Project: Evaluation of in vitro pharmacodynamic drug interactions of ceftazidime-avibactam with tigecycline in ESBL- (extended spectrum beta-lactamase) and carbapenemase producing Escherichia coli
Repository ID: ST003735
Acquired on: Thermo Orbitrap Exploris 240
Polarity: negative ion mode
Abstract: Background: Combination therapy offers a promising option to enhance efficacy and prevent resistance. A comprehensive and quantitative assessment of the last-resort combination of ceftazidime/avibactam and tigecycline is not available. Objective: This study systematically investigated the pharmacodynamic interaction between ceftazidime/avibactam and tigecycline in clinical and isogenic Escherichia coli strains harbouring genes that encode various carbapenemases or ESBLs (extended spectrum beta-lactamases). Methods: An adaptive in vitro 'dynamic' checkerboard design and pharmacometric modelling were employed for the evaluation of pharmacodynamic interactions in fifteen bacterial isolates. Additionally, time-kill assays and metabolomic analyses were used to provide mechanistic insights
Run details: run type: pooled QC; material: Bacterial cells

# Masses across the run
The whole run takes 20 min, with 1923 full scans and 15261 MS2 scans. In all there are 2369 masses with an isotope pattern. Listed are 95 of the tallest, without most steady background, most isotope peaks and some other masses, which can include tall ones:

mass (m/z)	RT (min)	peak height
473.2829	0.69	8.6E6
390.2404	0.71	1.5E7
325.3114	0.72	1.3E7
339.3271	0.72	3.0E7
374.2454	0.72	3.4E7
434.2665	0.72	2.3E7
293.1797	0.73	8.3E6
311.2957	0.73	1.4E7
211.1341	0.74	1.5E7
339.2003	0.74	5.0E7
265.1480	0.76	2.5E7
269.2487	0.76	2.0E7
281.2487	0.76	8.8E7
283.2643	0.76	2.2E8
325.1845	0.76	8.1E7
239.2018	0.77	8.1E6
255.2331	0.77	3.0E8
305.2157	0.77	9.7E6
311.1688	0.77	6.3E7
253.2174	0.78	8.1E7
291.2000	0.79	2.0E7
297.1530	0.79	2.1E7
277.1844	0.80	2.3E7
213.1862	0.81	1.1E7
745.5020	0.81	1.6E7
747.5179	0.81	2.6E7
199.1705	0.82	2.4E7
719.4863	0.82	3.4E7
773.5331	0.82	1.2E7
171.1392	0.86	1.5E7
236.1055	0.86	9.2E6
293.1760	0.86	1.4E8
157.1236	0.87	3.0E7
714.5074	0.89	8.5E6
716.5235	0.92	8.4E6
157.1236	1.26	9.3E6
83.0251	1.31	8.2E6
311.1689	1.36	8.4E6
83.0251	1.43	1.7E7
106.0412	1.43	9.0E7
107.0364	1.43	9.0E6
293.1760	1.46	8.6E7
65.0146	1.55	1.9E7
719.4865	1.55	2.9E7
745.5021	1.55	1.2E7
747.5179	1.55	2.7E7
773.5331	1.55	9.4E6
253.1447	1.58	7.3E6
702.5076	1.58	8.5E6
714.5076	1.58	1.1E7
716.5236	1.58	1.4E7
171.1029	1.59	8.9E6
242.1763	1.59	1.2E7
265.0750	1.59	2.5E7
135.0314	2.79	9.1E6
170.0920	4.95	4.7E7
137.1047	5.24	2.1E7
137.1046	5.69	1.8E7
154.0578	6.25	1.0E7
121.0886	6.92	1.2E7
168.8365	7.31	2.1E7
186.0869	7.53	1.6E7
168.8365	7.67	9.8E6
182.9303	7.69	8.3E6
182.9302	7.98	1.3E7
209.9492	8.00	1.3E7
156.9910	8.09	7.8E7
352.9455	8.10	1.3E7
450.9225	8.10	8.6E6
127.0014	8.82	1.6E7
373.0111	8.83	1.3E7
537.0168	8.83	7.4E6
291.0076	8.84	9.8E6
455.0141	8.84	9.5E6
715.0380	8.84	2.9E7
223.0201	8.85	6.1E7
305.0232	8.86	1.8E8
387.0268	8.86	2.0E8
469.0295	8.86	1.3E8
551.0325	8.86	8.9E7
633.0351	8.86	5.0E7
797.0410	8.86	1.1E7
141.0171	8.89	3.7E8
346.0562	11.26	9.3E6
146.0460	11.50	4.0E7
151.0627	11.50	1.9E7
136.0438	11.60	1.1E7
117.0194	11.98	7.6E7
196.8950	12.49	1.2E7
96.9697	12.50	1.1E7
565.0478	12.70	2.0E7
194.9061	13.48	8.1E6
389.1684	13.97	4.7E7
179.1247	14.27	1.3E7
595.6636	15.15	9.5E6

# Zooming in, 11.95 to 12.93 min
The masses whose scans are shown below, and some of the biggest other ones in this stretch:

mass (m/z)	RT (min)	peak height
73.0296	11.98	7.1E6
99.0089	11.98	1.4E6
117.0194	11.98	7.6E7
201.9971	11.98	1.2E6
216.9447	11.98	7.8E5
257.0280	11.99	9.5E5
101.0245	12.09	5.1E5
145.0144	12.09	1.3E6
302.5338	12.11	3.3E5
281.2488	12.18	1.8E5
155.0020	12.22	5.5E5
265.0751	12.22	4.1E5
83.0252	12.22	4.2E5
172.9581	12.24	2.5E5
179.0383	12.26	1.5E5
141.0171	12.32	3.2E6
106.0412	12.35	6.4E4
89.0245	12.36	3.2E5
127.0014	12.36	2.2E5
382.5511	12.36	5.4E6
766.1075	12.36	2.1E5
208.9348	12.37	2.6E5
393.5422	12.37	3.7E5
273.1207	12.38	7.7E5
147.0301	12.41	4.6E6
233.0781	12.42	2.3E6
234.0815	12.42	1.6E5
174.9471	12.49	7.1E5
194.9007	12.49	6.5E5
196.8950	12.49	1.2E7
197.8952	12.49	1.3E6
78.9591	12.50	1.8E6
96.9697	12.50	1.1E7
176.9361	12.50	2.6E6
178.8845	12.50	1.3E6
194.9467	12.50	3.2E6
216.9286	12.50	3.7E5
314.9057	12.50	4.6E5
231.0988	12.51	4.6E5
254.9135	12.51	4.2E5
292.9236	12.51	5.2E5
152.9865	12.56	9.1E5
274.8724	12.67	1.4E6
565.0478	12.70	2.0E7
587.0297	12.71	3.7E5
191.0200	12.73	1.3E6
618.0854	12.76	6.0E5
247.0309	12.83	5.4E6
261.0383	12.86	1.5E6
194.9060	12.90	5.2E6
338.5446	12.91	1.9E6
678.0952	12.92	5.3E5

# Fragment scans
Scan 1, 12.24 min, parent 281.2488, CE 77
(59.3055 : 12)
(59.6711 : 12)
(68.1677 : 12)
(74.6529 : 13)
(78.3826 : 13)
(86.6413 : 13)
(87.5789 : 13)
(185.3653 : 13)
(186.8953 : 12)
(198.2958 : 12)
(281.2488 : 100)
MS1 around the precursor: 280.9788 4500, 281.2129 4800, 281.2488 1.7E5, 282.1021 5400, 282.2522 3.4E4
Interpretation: The ion is C18H33O2-. A better scan would help confirm this. Some main peaks are unassigned, so the spectrum may be mixed.

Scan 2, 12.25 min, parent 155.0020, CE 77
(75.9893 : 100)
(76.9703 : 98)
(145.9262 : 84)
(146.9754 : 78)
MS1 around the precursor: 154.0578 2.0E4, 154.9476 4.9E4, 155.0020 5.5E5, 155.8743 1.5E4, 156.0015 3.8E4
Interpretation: Ion formula probably C3H7O5S-. A better scan would help confirm this.

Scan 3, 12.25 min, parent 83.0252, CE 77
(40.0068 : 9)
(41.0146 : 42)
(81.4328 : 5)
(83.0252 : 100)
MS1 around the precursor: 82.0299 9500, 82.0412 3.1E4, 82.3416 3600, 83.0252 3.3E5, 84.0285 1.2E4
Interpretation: Ion C3H3N2O-, likely [M-H]- of C3H4N2O; structure open. (p = 0.98).
Structure candidates for C3H4N2O [M-H]-, most likely first: N-cyanoacetamide, CC(=O)NC#N 45%; something else 55%

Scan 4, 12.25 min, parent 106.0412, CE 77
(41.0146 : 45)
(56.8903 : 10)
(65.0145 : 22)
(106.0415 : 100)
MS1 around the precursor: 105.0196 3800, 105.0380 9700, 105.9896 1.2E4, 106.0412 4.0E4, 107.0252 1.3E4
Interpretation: Ion C5H4N3-, likely [M-H]- of C5H5N3; structure open. (p = 0.89).
Peaks: 65.0145 = C3HN2- loss of C2H3N; 106.0415 = C5H4N3- (precursor)

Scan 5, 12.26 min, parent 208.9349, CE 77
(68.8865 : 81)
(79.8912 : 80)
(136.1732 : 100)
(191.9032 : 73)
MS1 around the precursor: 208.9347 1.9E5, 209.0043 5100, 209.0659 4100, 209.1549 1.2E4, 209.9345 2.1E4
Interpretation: Likely inorganic or metal-containing ion. (p = 0.65)

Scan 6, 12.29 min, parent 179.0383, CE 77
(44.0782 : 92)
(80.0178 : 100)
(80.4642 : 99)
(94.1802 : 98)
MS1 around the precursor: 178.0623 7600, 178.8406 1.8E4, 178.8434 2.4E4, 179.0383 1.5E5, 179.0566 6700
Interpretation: Likely inorganic or metal-containing ion. A better scan would help confirm this. (p = 0.78)

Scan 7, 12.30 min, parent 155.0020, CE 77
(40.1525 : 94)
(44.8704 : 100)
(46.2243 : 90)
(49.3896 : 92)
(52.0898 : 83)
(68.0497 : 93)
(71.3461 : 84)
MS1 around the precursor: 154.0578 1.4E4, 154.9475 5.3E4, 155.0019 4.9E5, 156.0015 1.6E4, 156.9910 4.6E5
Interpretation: Ion formula probably C3H7O5S-. A better scan would help confirm this. Some main peaks are unassigned, so the spectrum may be mixed.

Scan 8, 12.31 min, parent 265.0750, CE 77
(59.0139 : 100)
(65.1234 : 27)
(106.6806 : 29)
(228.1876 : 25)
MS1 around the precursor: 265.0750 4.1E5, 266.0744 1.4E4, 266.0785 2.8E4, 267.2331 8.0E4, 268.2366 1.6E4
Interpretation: Ion formula probably C10H17O6S-. A better scan would help confirm this. (p = 0.79).
Peaks: 59.0139 = C2H3O2-

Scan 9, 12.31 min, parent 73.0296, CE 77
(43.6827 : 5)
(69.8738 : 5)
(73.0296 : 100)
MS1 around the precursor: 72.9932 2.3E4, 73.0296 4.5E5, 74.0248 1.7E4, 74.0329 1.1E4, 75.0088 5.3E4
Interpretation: The ion is C3H5O2-. A better scan would help confirm this.

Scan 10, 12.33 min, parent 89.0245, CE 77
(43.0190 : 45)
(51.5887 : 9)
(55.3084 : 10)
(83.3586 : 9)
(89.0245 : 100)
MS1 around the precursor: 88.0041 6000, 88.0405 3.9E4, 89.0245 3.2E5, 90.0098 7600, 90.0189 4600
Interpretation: The ion is C3H5O3-. A better scan would help confirm this. (p = 0.98).
Peaks: 43.0190 = C2H3O- loss of CH2O2; 89.0245 = C3H5O3- (precursor)

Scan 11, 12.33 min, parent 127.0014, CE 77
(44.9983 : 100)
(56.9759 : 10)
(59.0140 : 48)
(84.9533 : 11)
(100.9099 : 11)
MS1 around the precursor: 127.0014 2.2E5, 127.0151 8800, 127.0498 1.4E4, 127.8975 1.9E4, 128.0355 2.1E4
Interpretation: Reads as salt cluster ion (C3H4O4Na-). (p = 0.97)

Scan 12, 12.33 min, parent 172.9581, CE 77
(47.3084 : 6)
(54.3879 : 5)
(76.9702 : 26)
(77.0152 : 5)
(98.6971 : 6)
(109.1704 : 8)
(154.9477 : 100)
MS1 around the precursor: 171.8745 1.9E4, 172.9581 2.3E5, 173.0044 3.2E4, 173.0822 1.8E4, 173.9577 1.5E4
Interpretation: Ion formula probably C2H5O5S2-. A better scan would help confirm this. (p = 0.84).
Peaks: 76.9702 = CHO2S- loss of CH4O3S; 154.9477 = C2H3O4S2- loss of H2O

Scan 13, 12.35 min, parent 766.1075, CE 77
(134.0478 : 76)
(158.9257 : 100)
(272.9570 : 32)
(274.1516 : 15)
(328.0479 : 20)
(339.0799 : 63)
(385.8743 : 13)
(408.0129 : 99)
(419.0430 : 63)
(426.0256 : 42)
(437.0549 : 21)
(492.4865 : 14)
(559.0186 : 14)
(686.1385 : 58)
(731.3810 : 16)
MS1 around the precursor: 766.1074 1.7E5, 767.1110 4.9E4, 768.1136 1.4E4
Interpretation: Likely Coenzyme a, CC(C)(COP(=O)(O)OP(=O)(O)OCC1OC(n2cnc3c(N)ncnc32)C(O)C1OP(=O)(O)O)C(O)C(=O)NCCC(=O)NCCS (C21H36N7O16P3S, [M-H]-). (p = 0.75).
Structure candidates for C21H36N7O16P3S [M-H]-, most likely first: Coenzyme a, CC(C)(COP(=O)(O)OP(=O)(O)OCC1OC(n2cnc3c(N)ncnc32)C(O)C1OP(=O)(O)O)C(O)C(=O)NCCC(=O)NCCS 75%; something else 25%
Peaks: 134.0478 = C5H4N5- deprotonated adenine

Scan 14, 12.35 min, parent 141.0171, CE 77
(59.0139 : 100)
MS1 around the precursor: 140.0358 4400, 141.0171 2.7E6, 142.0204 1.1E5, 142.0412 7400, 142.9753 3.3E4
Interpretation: Ion formula probably C4H6NaO4-. Another ion of the same compound would help confirm this. (p = 0.78).
Peaks: 59.0139 = C2H3O2- loss of C2H3NaO2

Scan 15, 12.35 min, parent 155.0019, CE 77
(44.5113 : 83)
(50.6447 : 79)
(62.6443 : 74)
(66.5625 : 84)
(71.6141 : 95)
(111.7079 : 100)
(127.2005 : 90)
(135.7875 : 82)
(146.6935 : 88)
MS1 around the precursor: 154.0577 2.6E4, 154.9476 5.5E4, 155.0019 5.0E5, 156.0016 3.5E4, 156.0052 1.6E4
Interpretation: Ion formula probably C3H7O5S-. A better scan would help confirm this. Some main peaks are unassigned, so the spectrum may be mixed.

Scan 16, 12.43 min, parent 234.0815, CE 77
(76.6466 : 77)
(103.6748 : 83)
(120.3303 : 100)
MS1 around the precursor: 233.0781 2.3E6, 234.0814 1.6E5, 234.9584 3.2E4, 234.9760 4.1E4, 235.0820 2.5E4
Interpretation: The ion is C8H13N2O6-. The selected precursor is its M+1 isotope peak.

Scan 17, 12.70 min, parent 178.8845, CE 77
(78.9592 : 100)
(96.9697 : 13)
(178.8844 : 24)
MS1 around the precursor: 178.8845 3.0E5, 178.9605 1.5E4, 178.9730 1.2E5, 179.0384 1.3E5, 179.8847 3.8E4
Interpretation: Likely inorganic or metal-containing ion. (p = 0.65)

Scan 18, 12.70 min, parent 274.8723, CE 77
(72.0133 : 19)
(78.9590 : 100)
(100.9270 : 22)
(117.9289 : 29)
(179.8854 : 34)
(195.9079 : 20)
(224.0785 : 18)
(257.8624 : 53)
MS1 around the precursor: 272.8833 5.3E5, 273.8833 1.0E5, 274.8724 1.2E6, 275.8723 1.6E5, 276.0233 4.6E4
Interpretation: Likely inorganic or metal-containing ion. (p = 0.80)

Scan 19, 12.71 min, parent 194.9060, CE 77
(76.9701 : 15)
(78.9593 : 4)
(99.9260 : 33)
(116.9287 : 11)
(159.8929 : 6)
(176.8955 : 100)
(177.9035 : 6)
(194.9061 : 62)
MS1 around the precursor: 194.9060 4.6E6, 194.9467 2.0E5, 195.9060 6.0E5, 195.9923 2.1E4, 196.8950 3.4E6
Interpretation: Likely inorganic or metal-containing ion. (p = 0.80)

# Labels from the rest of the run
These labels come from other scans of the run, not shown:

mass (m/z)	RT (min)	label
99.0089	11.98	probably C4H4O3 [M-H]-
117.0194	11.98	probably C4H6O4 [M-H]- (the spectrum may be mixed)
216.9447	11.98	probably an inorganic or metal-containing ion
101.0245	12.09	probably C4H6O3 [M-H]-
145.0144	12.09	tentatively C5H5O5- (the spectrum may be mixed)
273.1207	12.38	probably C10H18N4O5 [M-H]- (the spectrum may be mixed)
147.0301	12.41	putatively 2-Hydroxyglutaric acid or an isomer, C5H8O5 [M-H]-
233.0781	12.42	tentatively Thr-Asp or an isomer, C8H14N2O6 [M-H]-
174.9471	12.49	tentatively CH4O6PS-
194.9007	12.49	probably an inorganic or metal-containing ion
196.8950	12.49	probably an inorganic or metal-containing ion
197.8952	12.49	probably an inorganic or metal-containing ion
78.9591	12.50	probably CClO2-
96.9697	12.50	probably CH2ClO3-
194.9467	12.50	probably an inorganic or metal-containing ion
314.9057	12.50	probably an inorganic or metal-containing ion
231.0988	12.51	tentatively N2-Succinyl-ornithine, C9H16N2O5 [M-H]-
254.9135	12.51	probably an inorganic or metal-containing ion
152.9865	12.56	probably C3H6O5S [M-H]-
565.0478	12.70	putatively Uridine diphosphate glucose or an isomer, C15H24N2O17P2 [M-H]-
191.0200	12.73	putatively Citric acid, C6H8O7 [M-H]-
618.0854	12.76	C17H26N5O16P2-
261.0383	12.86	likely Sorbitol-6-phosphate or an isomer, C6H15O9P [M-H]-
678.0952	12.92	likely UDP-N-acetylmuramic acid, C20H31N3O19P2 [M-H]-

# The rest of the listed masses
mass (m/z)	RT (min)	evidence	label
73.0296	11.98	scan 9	probably C3H5O2-
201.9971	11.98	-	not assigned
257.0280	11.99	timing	probably [2M+Na-2H]- of the molecule that gives 117.0194 (C4H6O4)
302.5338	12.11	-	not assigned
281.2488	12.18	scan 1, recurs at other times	probably C18H33O2- (the spectrum may be mixed) (perhaps background, or a peak's tail)
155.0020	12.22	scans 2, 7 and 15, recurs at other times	tentatively C3H7O5S- (perhaps background, or a peak's tail)
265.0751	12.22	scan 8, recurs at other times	tentatively C10H17O6S- (perhaps background, or a peak's tail)
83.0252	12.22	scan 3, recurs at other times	probably C3H4N2O [M-H]- (perhaps background, or a peak's tail)
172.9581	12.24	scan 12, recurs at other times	tentatively C2H5O5S2- (perhaps background, or a peak's tail)
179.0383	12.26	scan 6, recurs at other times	probably an inorganic or metal-containing ion (perhaps background, or a peak's tail)
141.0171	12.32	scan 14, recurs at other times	tentatively C4H6NaO4- (perhaps background, or a peak's tail)
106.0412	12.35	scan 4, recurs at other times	probably C5H5N3 [M-H]- (perhaps background, or a peak's tail)
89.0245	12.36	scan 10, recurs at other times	probably C3H5O3- (perhaps background, or a peak's tail)
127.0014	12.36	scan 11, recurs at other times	probably a salt cluster ion (perhaps background, or a peak's tail)
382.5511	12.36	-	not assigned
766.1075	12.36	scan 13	likely Coenzyme a, C21H36N7O16P3S [M-H]-
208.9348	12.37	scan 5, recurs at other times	probably an inorganic or metal-containing ion (perhaps background, or a peak's tail)
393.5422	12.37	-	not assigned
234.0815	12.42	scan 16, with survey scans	probably an isotope peak of 233.0781
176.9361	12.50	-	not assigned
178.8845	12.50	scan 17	probably an inorganic or metal-containing ion
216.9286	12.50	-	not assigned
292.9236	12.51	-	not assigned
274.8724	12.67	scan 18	probably an inorganic or metal-containing ion
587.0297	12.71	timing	probably [M+Na-2H]- of the molecule that gives 565.0478 (putatively Uridine diphosphate glucose or an isomer)
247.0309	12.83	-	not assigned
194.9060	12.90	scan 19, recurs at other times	probably an inorganic or metal-containing ion (perhaps background, or a peak's tail)
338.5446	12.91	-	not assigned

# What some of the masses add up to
- At 11.98 min, 2 masses probably come from one molecule, C4H6O4: 117.0194 [M-H]- and 257.0280 [2M+Na-2H]-.
- At 12.70 min, 2 masses probably come from one molecule, putatively Uridine diphosphate glucose or an isomer (C15H24N2O17P2): 565.0478 [M-H]- and 587.0297 [M+Na-2H]-.